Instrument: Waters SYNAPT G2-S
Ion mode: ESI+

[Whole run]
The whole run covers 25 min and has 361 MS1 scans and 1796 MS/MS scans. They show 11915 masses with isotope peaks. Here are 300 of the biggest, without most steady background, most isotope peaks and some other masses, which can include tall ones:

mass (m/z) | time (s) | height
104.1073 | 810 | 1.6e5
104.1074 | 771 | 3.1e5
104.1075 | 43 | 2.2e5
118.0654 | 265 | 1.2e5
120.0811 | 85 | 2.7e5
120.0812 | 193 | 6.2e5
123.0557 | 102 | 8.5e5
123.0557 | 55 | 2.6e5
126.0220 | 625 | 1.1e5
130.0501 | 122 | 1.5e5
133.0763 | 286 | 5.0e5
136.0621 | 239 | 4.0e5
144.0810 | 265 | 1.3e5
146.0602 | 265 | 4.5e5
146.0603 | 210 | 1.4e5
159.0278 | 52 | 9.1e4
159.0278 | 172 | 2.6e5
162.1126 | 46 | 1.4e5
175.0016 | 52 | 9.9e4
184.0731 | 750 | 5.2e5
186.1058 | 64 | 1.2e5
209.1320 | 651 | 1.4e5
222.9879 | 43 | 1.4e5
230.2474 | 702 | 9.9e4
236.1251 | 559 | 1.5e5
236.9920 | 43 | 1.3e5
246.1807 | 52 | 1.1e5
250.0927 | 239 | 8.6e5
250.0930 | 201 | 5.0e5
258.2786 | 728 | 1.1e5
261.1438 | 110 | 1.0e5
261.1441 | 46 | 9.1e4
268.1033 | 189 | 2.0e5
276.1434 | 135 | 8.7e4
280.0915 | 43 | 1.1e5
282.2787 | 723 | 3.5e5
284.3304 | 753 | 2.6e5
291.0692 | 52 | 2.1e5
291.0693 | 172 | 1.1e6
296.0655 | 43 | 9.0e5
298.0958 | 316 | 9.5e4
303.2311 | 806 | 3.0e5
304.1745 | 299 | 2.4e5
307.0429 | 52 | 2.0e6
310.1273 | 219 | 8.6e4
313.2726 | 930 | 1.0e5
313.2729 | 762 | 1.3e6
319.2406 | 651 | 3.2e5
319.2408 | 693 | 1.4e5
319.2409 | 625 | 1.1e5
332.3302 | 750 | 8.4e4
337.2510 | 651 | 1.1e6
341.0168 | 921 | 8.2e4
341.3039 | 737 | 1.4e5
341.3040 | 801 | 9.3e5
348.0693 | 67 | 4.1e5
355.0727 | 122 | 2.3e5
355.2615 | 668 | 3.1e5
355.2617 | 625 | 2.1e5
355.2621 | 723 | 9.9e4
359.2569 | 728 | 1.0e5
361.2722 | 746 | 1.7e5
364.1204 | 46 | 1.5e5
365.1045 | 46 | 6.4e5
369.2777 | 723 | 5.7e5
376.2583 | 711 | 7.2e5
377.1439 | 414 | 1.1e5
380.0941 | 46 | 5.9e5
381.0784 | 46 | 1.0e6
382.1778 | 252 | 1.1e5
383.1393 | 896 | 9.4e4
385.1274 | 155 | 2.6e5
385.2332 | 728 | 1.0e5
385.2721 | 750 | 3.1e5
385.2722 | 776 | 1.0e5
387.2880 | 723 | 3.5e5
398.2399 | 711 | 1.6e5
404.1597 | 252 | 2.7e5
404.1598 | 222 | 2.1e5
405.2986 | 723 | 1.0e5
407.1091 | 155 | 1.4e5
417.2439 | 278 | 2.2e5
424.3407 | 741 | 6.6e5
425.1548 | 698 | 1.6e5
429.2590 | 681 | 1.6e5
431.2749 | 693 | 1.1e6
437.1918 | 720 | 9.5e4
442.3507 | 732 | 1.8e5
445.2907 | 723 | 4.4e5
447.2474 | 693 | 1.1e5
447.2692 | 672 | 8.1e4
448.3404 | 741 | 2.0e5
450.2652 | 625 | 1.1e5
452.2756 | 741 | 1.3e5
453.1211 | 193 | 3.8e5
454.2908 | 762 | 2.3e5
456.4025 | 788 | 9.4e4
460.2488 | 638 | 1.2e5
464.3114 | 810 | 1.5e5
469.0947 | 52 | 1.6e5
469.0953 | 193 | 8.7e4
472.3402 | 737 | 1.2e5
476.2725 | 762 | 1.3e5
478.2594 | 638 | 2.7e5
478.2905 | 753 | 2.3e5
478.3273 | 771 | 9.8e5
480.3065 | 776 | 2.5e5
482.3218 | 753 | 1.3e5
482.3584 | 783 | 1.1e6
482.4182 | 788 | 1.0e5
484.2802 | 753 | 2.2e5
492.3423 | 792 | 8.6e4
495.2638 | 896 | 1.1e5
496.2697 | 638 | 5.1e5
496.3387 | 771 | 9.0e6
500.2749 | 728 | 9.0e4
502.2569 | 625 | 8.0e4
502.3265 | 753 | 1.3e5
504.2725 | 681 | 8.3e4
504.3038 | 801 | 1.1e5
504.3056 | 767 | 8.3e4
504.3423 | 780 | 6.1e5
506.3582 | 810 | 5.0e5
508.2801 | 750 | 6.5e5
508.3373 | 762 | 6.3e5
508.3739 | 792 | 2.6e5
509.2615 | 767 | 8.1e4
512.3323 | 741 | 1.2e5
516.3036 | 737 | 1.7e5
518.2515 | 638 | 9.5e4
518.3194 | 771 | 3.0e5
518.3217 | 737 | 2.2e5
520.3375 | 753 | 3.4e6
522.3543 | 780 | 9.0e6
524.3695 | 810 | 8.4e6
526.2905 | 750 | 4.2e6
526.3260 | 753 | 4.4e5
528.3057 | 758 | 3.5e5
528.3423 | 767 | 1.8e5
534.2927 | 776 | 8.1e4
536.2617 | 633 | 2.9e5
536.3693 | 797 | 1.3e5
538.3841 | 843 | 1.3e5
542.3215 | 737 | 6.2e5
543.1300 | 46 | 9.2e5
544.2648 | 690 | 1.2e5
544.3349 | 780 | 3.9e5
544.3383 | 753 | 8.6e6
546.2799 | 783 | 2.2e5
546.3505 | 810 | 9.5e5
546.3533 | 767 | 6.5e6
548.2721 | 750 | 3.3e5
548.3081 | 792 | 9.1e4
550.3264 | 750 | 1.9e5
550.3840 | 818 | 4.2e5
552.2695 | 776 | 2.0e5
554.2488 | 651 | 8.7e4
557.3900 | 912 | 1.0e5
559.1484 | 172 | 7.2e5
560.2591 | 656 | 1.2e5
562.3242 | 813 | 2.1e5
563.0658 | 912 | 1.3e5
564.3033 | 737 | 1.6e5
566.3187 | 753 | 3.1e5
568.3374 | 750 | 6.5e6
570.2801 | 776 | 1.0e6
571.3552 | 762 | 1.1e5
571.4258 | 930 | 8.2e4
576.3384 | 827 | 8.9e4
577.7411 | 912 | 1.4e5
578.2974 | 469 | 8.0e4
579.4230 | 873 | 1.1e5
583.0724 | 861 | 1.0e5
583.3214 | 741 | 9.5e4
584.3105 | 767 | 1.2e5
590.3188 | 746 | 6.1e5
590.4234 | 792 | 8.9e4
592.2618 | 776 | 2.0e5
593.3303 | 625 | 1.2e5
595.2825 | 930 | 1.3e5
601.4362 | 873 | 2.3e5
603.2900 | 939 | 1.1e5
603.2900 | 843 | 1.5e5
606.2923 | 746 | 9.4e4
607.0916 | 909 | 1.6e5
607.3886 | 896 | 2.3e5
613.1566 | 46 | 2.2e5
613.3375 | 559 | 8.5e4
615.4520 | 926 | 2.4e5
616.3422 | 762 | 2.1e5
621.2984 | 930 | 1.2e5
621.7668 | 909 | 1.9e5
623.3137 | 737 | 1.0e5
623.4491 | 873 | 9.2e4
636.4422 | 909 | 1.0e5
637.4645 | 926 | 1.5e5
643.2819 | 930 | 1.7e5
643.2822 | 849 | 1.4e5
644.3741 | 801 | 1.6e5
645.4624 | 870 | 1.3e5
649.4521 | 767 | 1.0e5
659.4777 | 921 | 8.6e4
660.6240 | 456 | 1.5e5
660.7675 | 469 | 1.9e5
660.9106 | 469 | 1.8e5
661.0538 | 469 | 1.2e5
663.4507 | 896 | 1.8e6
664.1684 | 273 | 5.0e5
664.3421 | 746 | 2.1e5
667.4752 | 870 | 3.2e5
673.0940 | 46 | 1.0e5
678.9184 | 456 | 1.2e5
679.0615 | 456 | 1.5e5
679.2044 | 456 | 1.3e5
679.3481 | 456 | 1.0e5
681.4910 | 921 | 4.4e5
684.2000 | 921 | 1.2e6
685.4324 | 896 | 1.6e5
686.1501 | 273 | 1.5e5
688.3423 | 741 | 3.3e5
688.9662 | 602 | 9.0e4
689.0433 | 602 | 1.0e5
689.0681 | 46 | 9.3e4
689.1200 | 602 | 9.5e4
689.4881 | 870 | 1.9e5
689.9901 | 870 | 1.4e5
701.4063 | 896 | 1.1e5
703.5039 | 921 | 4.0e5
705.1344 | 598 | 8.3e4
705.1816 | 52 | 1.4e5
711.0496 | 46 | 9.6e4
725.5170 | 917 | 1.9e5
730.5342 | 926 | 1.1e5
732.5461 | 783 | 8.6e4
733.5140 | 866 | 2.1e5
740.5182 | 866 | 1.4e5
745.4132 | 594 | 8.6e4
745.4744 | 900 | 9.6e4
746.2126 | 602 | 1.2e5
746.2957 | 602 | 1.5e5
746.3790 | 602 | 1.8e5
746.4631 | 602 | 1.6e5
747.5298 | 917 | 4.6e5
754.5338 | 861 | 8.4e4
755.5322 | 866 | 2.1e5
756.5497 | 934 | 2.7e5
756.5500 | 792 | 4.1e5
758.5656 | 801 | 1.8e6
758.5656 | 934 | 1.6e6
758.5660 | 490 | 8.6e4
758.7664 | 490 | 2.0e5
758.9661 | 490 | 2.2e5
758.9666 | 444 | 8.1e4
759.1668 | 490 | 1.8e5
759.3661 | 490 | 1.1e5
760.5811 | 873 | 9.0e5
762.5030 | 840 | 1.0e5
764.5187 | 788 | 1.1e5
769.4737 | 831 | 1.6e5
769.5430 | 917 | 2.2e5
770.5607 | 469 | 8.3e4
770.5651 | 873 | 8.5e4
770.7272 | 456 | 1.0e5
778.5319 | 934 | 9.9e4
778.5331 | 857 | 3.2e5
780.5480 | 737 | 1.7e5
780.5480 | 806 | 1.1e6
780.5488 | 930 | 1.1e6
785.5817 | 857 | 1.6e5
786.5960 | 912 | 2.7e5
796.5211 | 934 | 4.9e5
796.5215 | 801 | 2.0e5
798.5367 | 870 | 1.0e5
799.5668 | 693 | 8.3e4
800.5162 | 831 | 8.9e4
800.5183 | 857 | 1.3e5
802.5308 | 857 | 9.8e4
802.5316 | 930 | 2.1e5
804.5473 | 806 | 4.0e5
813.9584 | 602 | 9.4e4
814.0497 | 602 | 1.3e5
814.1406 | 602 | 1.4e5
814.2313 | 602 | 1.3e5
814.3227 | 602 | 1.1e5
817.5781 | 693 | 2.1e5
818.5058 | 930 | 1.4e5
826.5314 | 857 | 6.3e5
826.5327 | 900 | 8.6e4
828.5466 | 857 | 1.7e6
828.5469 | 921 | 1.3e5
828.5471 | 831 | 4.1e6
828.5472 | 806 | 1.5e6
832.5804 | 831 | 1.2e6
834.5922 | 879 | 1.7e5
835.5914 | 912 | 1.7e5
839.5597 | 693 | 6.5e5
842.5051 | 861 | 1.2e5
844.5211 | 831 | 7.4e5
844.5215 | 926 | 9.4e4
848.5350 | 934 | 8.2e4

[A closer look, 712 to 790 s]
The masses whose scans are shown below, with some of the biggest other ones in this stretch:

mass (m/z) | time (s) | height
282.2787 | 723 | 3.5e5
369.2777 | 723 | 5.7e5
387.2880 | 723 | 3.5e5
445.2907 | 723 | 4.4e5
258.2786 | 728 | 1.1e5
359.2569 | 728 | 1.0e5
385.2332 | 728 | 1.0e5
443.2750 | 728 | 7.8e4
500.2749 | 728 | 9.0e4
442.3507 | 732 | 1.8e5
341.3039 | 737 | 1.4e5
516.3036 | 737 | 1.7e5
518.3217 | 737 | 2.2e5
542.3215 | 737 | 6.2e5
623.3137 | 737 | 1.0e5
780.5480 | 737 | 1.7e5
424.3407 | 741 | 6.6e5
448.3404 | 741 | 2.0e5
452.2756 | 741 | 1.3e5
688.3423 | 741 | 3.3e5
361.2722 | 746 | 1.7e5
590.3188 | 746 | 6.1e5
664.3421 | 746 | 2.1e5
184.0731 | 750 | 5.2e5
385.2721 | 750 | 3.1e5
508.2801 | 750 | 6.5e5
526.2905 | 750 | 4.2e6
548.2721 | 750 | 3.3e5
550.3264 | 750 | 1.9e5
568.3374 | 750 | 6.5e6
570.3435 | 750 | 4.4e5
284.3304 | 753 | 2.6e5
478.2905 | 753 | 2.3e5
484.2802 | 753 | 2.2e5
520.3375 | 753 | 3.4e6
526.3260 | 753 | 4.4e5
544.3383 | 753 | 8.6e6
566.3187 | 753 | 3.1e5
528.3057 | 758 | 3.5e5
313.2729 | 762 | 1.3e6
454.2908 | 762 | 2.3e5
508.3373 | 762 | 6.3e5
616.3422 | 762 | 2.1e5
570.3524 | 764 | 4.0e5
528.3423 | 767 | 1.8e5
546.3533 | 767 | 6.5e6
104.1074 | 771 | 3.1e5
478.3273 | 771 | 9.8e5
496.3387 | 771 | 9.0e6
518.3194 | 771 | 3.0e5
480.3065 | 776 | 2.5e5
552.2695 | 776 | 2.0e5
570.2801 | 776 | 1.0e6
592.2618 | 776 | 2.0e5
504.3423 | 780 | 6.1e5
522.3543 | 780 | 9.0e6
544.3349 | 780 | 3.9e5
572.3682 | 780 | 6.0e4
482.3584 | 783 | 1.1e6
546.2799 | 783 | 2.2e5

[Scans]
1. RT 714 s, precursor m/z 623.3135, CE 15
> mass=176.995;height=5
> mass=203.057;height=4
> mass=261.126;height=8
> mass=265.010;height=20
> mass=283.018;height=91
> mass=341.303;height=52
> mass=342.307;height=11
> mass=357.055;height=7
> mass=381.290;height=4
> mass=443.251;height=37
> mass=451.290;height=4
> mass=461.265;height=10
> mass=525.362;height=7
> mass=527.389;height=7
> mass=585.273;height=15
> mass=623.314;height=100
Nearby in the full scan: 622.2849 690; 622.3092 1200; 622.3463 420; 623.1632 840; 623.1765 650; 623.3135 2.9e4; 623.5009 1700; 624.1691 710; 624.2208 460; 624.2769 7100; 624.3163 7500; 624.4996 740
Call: Best ion formula, uncertain: C27H53NaO12P+.

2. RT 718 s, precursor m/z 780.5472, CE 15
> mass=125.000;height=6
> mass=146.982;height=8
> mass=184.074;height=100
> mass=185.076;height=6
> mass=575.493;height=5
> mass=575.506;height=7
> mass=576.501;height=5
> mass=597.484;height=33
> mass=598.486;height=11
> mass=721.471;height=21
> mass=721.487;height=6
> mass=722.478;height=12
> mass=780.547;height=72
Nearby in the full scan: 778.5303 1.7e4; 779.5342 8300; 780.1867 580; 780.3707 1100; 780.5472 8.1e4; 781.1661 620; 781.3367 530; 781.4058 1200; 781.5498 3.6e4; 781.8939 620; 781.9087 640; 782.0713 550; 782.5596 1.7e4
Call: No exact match. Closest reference: PC 36:1 ([M+Na]+ 810.5983), shifted by -30.0470 (-C2H6). 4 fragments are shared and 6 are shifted. Ion C42H80NNaO8P+, neutral C42H80NO8P. The formula is firmer than the structure.
Peak formulas, by exact mass: 780.547 = C42H80NNaO8P+ precursor; 722.478 = C38H70NNaO8P+ (C4H10 lost); 576.501 = C36H66NO4+; 575.506 = C37H67O4+; 146.982 = C2H5NaO4P+

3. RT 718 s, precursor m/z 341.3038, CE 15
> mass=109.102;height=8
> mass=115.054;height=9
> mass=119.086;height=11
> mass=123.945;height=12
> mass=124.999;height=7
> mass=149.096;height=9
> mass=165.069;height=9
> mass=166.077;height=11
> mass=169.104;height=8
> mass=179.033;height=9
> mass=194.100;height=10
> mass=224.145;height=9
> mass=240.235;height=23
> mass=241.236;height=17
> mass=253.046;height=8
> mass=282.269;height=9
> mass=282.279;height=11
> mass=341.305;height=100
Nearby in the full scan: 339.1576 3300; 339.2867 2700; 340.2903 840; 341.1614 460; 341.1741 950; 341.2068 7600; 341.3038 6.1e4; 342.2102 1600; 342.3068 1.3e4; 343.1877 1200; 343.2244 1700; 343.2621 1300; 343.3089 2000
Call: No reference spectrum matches. No confident formula. Fragments with one fitting formula: 119.086 C9H11+, 109.102 C8H13+.

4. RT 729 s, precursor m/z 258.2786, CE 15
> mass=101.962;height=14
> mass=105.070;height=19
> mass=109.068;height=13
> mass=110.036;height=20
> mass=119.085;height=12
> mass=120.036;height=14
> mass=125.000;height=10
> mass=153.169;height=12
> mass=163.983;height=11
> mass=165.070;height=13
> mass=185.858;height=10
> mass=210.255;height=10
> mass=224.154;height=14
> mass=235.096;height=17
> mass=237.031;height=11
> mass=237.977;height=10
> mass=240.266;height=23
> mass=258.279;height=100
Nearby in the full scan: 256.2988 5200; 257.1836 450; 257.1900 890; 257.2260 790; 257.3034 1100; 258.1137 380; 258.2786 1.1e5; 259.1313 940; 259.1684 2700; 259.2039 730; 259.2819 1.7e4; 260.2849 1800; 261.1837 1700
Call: The ion is C16H36NO+. A better scan would help confirm this.

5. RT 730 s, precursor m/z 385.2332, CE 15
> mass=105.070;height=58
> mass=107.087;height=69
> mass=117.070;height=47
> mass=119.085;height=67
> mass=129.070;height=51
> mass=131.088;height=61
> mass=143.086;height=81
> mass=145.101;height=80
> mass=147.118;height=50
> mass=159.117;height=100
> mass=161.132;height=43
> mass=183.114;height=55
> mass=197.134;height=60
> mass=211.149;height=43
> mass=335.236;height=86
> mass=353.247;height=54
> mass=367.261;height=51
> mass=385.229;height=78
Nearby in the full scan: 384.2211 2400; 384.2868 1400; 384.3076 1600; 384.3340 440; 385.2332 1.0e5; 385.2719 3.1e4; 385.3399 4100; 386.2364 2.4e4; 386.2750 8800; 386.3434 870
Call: Best ion formula, uncertain: C22H34NaO4+.
Peak formulas, by exact mass: 211.149 = C16H19+; 161.132 = C12H17+; 159.117 = C12H15+; 145.101 = C11H13+; 143.086 = C11H11+; 129.070 = C10H9+; 119.085 = C9H11+; 117.070 = C9H9+; 105.070 = C8H9+

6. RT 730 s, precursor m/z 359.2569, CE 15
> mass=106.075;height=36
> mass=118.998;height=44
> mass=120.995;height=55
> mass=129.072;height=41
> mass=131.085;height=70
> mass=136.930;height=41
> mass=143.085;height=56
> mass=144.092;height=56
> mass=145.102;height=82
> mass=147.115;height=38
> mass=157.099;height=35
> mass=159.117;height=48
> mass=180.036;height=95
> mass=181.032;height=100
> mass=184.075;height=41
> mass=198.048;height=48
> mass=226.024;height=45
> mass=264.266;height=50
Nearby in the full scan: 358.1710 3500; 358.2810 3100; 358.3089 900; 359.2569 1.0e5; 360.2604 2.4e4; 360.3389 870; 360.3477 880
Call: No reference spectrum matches. No confident formula. Fragments with one fitting formula: 159.117 C12H15+, 145.102 C11H13+.

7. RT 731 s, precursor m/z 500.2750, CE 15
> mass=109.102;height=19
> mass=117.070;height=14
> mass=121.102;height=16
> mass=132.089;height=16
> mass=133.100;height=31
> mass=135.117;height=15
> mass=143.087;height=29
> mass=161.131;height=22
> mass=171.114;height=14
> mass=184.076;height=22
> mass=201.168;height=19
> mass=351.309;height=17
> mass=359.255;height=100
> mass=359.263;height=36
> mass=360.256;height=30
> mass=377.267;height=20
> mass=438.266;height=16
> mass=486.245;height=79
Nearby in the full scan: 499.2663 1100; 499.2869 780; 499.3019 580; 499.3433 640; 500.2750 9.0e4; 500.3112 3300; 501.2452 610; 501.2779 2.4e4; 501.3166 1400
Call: The ion is C25H43NO7P+. A better scan would help confirm this.

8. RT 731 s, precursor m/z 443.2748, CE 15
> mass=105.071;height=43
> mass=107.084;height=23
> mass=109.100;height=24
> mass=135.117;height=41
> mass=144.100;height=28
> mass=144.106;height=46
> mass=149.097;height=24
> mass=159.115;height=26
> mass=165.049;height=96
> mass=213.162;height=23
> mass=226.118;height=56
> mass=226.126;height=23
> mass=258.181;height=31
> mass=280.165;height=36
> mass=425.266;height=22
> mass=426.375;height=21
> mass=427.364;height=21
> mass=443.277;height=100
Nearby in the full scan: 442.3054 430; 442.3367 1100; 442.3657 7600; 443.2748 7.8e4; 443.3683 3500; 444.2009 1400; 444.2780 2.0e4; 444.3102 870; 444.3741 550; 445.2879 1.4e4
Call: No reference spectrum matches. No confident formula. Fragments with one fitting formula: 149.097 C10H13O+, 135.117 C10H15+.

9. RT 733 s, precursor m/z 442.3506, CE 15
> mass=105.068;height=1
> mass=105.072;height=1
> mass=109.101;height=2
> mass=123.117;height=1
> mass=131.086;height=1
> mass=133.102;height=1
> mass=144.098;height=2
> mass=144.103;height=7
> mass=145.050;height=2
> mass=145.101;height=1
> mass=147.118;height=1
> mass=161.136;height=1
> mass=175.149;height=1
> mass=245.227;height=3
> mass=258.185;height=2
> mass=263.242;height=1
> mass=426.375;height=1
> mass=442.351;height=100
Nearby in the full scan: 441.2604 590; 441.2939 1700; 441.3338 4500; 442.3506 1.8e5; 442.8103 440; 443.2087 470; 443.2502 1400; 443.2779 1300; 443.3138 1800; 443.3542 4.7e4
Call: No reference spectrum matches. Ranked ion formulas (unconfirmed): C25H48NO5+, score 0.70. Assuming C25H48NO5+: fragment formulas: 175.149 C13H19+, 147.118 C11H15+, 145.050 C6H9O4+, 144.103 C7H14NO2+, 133.102 C10H13+, 131.086 C10H11+, 123.117 C9H15+, 109.101 C8H13+.

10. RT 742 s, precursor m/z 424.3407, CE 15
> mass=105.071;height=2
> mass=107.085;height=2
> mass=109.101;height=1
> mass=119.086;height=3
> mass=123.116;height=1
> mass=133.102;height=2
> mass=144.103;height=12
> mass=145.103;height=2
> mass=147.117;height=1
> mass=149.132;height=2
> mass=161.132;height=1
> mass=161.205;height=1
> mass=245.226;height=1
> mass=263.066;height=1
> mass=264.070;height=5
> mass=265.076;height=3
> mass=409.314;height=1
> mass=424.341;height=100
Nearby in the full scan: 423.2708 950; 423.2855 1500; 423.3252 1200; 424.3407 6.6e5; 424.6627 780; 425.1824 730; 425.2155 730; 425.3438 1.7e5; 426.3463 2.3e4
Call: Best ion formula, uncertain: C25H46NO4+.
Peak formulas, by exact mass: 424.341 = C25H46NO4+ precursor; 245.226 = C18H29+ (C7H17NO4 lost); 161.132 = C12H17+; 149.132 = C11H17+; 147.117 = C11H15+; 144.103 = C7H14NO2+; 133.102 = C10H13+; 123.116 = C9H15+; 119.086 = C9H11+; 109.101 = C8H13+; 107.085 = C8H11+; 105.071 = C8H9+

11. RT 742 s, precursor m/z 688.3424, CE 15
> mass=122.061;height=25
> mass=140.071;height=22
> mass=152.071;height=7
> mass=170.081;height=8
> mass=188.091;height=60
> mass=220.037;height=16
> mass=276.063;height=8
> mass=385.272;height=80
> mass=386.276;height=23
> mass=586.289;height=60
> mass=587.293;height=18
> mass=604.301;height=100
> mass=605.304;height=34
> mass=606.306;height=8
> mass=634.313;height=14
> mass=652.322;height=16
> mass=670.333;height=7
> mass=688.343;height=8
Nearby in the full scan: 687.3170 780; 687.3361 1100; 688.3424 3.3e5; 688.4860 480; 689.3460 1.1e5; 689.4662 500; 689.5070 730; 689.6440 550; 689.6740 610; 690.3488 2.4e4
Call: Tentatively CCC=CCC=CCC=CCC=CCC=CCC=CCCC(=O)OC(CO)COP(=O)(O)OCCNCC1(O)OCC(O)C(O)C1O or a related isomer (C33H54NO12P, [M+H]+).
Peak formulas, by exact mass: 688.343 = C33H55NO12P+ precursor; 670.333 = C33H53NO11P+ (H2O lost); 604.301 = C29H49O11P+•; 385.272 = C18H42O6P+; 276.063 = C10H15NO6P+; 220.037 = C7H11NO5P+; 188.091 = C8H14NO4+; 170.081 = C8H12NO3+; 152.071 = C8H10NO2+; 140.071 = C7H10NO2+; 122.061 = C7H8NO+
Candidates for C33H54NO12P [M+H]+, with the chance of each: 0.37 CCC=CCC=CCC=CCC=CCC=CCC=CCCC(=O)OC(CO)COP(=O)(O)OCCNCC1(O)OCC(O)C(O)C1O; 0.33 CCC=CCC=CCC=CCC=CCC=CCC=CCCC(=O)OCC(O)COP(=O)(O)OCCNCC1(O)OCC(O)C(O)C1O; 0.30 not listed

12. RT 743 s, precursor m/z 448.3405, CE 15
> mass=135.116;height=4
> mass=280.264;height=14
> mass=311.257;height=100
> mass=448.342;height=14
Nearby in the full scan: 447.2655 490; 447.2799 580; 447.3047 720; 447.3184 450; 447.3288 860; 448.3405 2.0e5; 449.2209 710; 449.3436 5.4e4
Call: The ion is C27H46NO4+. A better scan would help confirm this.

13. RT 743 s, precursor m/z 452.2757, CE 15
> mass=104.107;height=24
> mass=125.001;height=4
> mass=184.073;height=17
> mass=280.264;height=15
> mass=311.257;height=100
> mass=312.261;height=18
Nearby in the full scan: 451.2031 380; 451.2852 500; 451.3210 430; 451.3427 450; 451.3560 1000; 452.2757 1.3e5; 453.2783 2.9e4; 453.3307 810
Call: The ion is C21H43NO7P+. A better scan would help confirm this.

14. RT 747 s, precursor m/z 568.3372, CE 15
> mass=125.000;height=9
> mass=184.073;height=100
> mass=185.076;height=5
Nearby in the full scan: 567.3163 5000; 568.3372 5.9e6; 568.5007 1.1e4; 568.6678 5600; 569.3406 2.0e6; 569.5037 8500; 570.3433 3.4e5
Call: Probably LPC 22:6, C30H50NO7P, as [M+H]+.
Peak formulas, by exact mass: 184.073 = C5H15NO4P+; 125.000 = C2H6O4P+

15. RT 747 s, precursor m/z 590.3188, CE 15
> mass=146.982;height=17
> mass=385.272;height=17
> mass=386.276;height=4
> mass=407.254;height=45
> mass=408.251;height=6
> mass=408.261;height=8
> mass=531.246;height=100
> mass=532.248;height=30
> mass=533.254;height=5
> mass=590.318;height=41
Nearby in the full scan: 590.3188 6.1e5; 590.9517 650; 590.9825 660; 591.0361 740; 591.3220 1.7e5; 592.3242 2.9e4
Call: Elutes with scan 14, and together they fit one molecule, C30H50NO7P, as [M+H]+ there and [M+Na]+ here. So this ion is probably C30H50NNaO7P+.

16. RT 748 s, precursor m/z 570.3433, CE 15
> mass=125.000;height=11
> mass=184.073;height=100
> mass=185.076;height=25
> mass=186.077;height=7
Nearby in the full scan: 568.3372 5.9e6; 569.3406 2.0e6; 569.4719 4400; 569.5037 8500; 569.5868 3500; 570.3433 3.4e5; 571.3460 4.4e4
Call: Tentatively the lipid LPC 22:6 (C30H50NO7P, [M+H]+). The selected precursor is its M+2 isotope peak.

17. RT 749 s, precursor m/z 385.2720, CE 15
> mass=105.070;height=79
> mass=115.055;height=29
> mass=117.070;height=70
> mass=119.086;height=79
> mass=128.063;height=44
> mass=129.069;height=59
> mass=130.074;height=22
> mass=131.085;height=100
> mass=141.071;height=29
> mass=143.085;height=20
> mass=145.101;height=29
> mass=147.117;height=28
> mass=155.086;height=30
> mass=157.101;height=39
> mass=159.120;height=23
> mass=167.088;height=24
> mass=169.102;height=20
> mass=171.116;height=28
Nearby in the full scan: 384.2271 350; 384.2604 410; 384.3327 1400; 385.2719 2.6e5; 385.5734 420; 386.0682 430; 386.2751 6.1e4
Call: Best ion formula, uncertain: C25H37O3+. A better scan would help confirm this.
Peak formulas, by exact mass: 171.116 = C13H15+; 169.102 = C13H13+; 157.101 = C12H13+; 155.086 = C12H11+; 147.117 = C11H15+; 145.101 = C11H13+; 141.071 = C11H9+; 131.085 = C10H11+; 129.069 = C10H9+; 128.063 = C10H8+•; 119.086 = C9H11+; 117.070 = C9H9+; 115.055 = C9H7+; 105.070 = C8H9+

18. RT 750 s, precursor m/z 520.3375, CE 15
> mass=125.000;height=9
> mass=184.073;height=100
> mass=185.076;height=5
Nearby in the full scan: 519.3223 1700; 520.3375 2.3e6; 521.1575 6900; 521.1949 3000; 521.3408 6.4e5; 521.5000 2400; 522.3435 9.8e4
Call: C26H51NO7P+; most likely C26H50NO7P as [M+H]+. No structure assigned. Likely class: Glycerophospholipids.
Peak formulas, by exact mass: 184.073 = C5H15NO4P+; 125.000 = C2H6O4P+

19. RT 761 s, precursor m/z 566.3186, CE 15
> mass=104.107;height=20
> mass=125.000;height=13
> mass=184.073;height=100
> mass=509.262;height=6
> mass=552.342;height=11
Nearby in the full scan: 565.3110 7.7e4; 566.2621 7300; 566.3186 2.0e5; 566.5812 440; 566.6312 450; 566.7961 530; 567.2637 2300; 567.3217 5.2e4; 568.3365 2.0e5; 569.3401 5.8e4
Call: The ion is C28H50NNaO7P+. Likely class: Glycerophospholipids.
Peak formulas, by exact mass: 104.107 = C5H14NO+

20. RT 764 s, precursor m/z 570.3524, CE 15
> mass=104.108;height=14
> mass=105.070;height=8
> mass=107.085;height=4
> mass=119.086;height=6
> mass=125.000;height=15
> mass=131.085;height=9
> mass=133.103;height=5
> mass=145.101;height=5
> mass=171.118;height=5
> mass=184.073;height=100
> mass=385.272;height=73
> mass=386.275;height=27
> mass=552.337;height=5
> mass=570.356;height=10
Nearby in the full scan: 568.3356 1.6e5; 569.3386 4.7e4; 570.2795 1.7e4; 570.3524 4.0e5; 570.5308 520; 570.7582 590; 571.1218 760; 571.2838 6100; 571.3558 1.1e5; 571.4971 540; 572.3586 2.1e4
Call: Fragments are those of a lysophosphatidylcholine. Mass fits LPC 22:5, C30H52NO7P, as [M+H]+.
Peak formulas, by exact mass: 570.356 = C30H53NO7P+ precursor; 385.272 = C18H42O6P+ (C12H11NO lost); 184.073 = C5H15NO4P+; 145.101 = C11H13+; 131.085 = C10H11+; 125.000 = C2H6O4P+; 119.086 = C9H11+; 107.085 = C8H11+; 105.070 = C8H9+; 104.108 = C5H14NO+

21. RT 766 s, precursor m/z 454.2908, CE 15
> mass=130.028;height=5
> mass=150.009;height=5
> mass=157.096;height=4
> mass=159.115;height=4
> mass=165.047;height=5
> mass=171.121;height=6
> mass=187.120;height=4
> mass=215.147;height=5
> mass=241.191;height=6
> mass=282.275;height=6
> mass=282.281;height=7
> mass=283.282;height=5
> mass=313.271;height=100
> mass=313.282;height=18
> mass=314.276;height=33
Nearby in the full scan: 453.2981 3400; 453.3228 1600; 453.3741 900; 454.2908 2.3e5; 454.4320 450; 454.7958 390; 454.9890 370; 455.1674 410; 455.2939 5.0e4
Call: The ion is C21H45NO7P+. A better scan would help confirm this.

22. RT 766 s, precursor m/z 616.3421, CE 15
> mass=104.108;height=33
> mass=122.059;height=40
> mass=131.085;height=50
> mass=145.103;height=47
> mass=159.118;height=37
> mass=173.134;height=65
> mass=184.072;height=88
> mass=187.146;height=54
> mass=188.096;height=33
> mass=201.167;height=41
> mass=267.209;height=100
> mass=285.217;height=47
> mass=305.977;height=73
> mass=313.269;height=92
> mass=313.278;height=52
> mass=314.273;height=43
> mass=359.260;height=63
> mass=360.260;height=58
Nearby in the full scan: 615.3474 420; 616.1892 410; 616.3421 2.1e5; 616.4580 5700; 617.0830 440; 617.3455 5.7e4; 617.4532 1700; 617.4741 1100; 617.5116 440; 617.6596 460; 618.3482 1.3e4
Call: The ion is C27H55NO12P+. A better scan would help confirm this.

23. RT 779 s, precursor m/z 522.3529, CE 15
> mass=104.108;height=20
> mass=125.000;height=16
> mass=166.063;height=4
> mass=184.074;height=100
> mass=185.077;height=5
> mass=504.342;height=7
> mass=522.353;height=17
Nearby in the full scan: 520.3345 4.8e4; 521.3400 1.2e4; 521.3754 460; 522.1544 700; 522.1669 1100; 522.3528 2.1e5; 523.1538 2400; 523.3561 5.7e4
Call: LPC 18:1, C26H52NO7P, [M+H]+; lysophosphatidylcholine by its class-specific fragments.
Peak formulas, by exact mass: 522.353 = C26H53NO7P+ precursor; 184.074 = C5H15NO4P+; 166.063 = C5H13NO3P+; 125.000 = C2H6O4P+; 104.108 = C5H14NO+

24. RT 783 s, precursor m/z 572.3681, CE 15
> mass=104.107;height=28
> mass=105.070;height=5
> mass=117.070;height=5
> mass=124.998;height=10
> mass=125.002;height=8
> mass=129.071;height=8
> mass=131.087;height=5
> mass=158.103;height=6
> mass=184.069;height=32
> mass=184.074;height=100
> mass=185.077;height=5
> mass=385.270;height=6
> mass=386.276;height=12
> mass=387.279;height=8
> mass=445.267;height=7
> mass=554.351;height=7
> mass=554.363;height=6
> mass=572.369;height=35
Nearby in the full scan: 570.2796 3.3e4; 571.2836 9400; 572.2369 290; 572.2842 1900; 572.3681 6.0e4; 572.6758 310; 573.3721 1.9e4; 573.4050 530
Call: Fragments are those of a lysophosphatidylcholine. Mass fits LPC 22:4, C30H54NO7P, as [M+H]+.
Peak formulas, by exact mass: 572.369 = C30H55NO7P+ precursor; 554.363 = C30H53NO6P+ (H2O lost); 385.270 = C18H42O6P+ (C12H13NO lost); 184.074 = C5H15NO4P+; 131.087 = C10H11+; 129.071 = C10H9+; 117.070 = C9H9+; 105.070 = C8H9+; 104.107 = C5H14NO+

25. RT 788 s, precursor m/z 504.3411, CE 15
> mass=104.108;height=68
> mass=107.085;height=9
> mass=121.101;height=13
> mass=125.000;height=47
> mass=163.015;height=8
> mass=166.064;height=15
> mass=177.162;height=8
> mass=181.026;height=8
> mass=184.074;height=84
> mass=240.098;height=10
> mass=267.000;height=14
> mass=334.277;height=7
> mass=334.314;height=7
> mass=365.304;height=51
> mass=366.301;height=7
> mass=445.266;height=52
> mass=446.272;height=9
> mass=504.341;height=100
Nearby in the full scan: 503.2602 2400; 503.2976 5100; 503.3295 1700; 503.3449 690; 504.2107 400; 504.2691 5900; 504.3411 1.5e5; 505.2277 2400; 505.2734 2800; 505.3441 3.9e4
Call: Elutes with scan 23, and the two masses fit one molecule, C26H52NO7P, as [M+H]+ there and [M+H-H2O]+ here. Without that clue: The ion is C24H52NNaO6P+. Another ion of the same compound would help confirm this.
Peak formulas, by exact mass: 504.341 = C24H52NNaO6P+ precursor; 366.301 = C22H40NO3+; 121.101 = C9H13+; 107.085 = C8H11+; 104.108 = C5H14NO+

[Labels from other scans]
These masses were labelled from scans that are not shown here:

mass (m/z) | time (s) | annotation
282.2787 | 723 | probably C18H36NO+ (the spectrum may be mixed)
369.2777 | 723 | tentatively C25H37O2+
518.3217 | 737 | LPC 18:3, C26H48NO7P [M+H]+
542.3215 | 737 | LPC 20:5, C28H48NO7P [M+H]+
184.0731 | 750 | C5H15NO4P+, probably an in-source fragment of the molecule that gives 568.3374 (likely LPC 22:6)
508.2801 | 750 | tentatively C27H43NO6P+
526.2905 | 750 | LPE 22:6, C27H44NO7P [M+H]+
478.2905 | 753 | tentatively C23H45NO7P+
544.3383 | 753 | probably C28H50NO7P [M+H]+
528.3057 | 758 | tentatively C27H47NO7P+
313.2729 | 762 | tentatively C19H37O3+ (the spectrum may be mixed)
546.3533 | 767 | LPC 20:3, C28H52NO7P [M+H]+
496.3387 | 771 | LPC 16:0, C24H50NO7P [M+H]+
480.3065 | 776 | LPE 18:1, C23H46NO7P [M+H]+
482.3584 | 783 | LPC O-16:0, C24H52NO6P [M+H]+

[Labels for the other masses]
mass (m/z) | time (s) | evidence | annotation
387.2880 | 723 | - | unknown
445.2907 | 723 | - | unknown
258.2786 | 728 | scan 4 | probably C16H36NO+
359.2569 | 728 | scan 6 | unknown
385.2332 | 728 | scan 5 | tentatively C22H34NaO4+
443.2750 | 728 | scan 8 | unknown
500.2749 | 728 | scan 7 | probably C25H43NO7P+
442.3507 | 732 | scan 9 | unknown
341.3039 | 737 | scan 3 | unknown
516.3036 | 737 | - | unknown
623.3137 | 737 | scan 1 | tentatively C27H53NaO12P+
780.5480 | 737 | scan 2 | probably C42H80NO8P [M+Na]+
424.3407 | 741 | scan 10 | tentatively C25H46NO4+
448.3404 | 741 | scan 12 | probably C27H46NO4+
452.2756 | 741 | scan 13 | probably C21H43NO7P+
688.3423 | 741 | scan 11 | tentatively CCC=CCC=CCC=CCC=CCC=CCC=CCCC(=O)OC(CO)COP(=O)(O)OCCNCC1(O)OCC(O)C(O)C1O or an isomer, C33H54NO12P [M+H]+
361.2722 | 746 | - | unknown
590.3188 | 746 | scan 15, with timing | probably [M+Na]+ of the molecule that gives 568.3374 (likely LPC 22:6)
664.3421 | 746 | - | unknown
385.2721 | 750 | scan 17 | tentatively C25H37O3+
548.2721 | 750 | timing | probably [M+Na]+ of the molecule that gives 526.2905 (LPE 22:6)
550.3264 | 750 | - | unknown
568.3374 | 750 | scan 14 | likely LPC 22:6, C30H50NO7P [M+H]+
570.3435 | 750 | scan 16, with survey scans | probably an isotope peak of 568.3374
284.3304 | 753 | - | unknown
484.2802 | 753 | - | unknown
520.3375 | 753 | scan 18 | probably C26H50NO7P [M+H]+
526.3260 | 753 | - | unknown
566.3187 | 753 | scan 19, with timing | probably [M+Na]+ of the molecule that gives 544.3383 (C28H50NO7P)
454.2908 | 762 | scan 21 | probably C21H45NO7P+
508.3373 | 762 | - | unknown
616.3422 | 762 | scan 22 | probably C27H55NO12P+
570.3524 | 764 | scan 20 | LPC 22:5, C30H52NO7P [M+H]+
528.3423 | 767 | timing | probably [M+H-H2O]+ of the molecule that gives 546.3533 (LPC 20:3)
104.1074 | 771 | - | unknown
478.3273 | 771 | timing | probably [M+H-H2O]+ of the molecule that gives 496.3387 (LPC 16:0)
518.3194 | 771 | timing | probably [M+Na]+ of the molecule that gives 496.3387 (LPC 16:0)
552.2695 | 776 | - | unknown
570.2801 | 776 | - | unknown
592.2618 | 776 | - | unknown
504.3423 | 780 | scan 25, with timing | probably C24H52NNaO6P+, though it may just be [M+H-H2O]+ of the molecule that gives 522.3543 (LPC 18:1)
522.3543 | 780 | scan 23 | LPC 18:1, C26H52NO7P [M+H]+
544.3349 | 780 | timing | probably [M+Na]+ of the molecule that gives 522.3543 (LPC 18:1)
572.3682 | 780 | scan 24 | LPC 22:4, C30H54NO7P [M+H]+
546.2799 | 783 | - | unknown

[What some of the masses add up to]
- At 750 s, 3 masses probably come from one molecule, likely LPC 22:6 (C30H50NO7P): 568.3374 [M+H]+, 590.3188 [M+Na]+ and 184.0731 fragment.
- At 750 s, 2 masses probably come from one molecule, LPE 22:6 (C27H44NO7P): 526.2905 [M+H]+ and 548.2721 [M+Na]+.
- At 753 s, 2 masses probably come from one molecule, C28H50NO7P: 544.3383 [M+H]+ and 566.3187 [M+Na]+.
- At 767 s, 2 masses probably come from one molecule, LPC 20:3 (C28H52NO7P): 546.3533 [M+H]+ and 528.3423 [M+H-H2O]+.
- At 771 s, 3 masses probably come from one molecule, LPC 16:0 (C24H50NO7P): 496.3387 [M+H]+, 518.3194 [M+Na]+ and 478.3273 [M+H-H2O]+.
- At 780 s, 2 masses probably come from one molecule, LPC 18:1 (C26H52NO7P): 522.3543 [M+H]+ and 544.3349 [M+Na]+.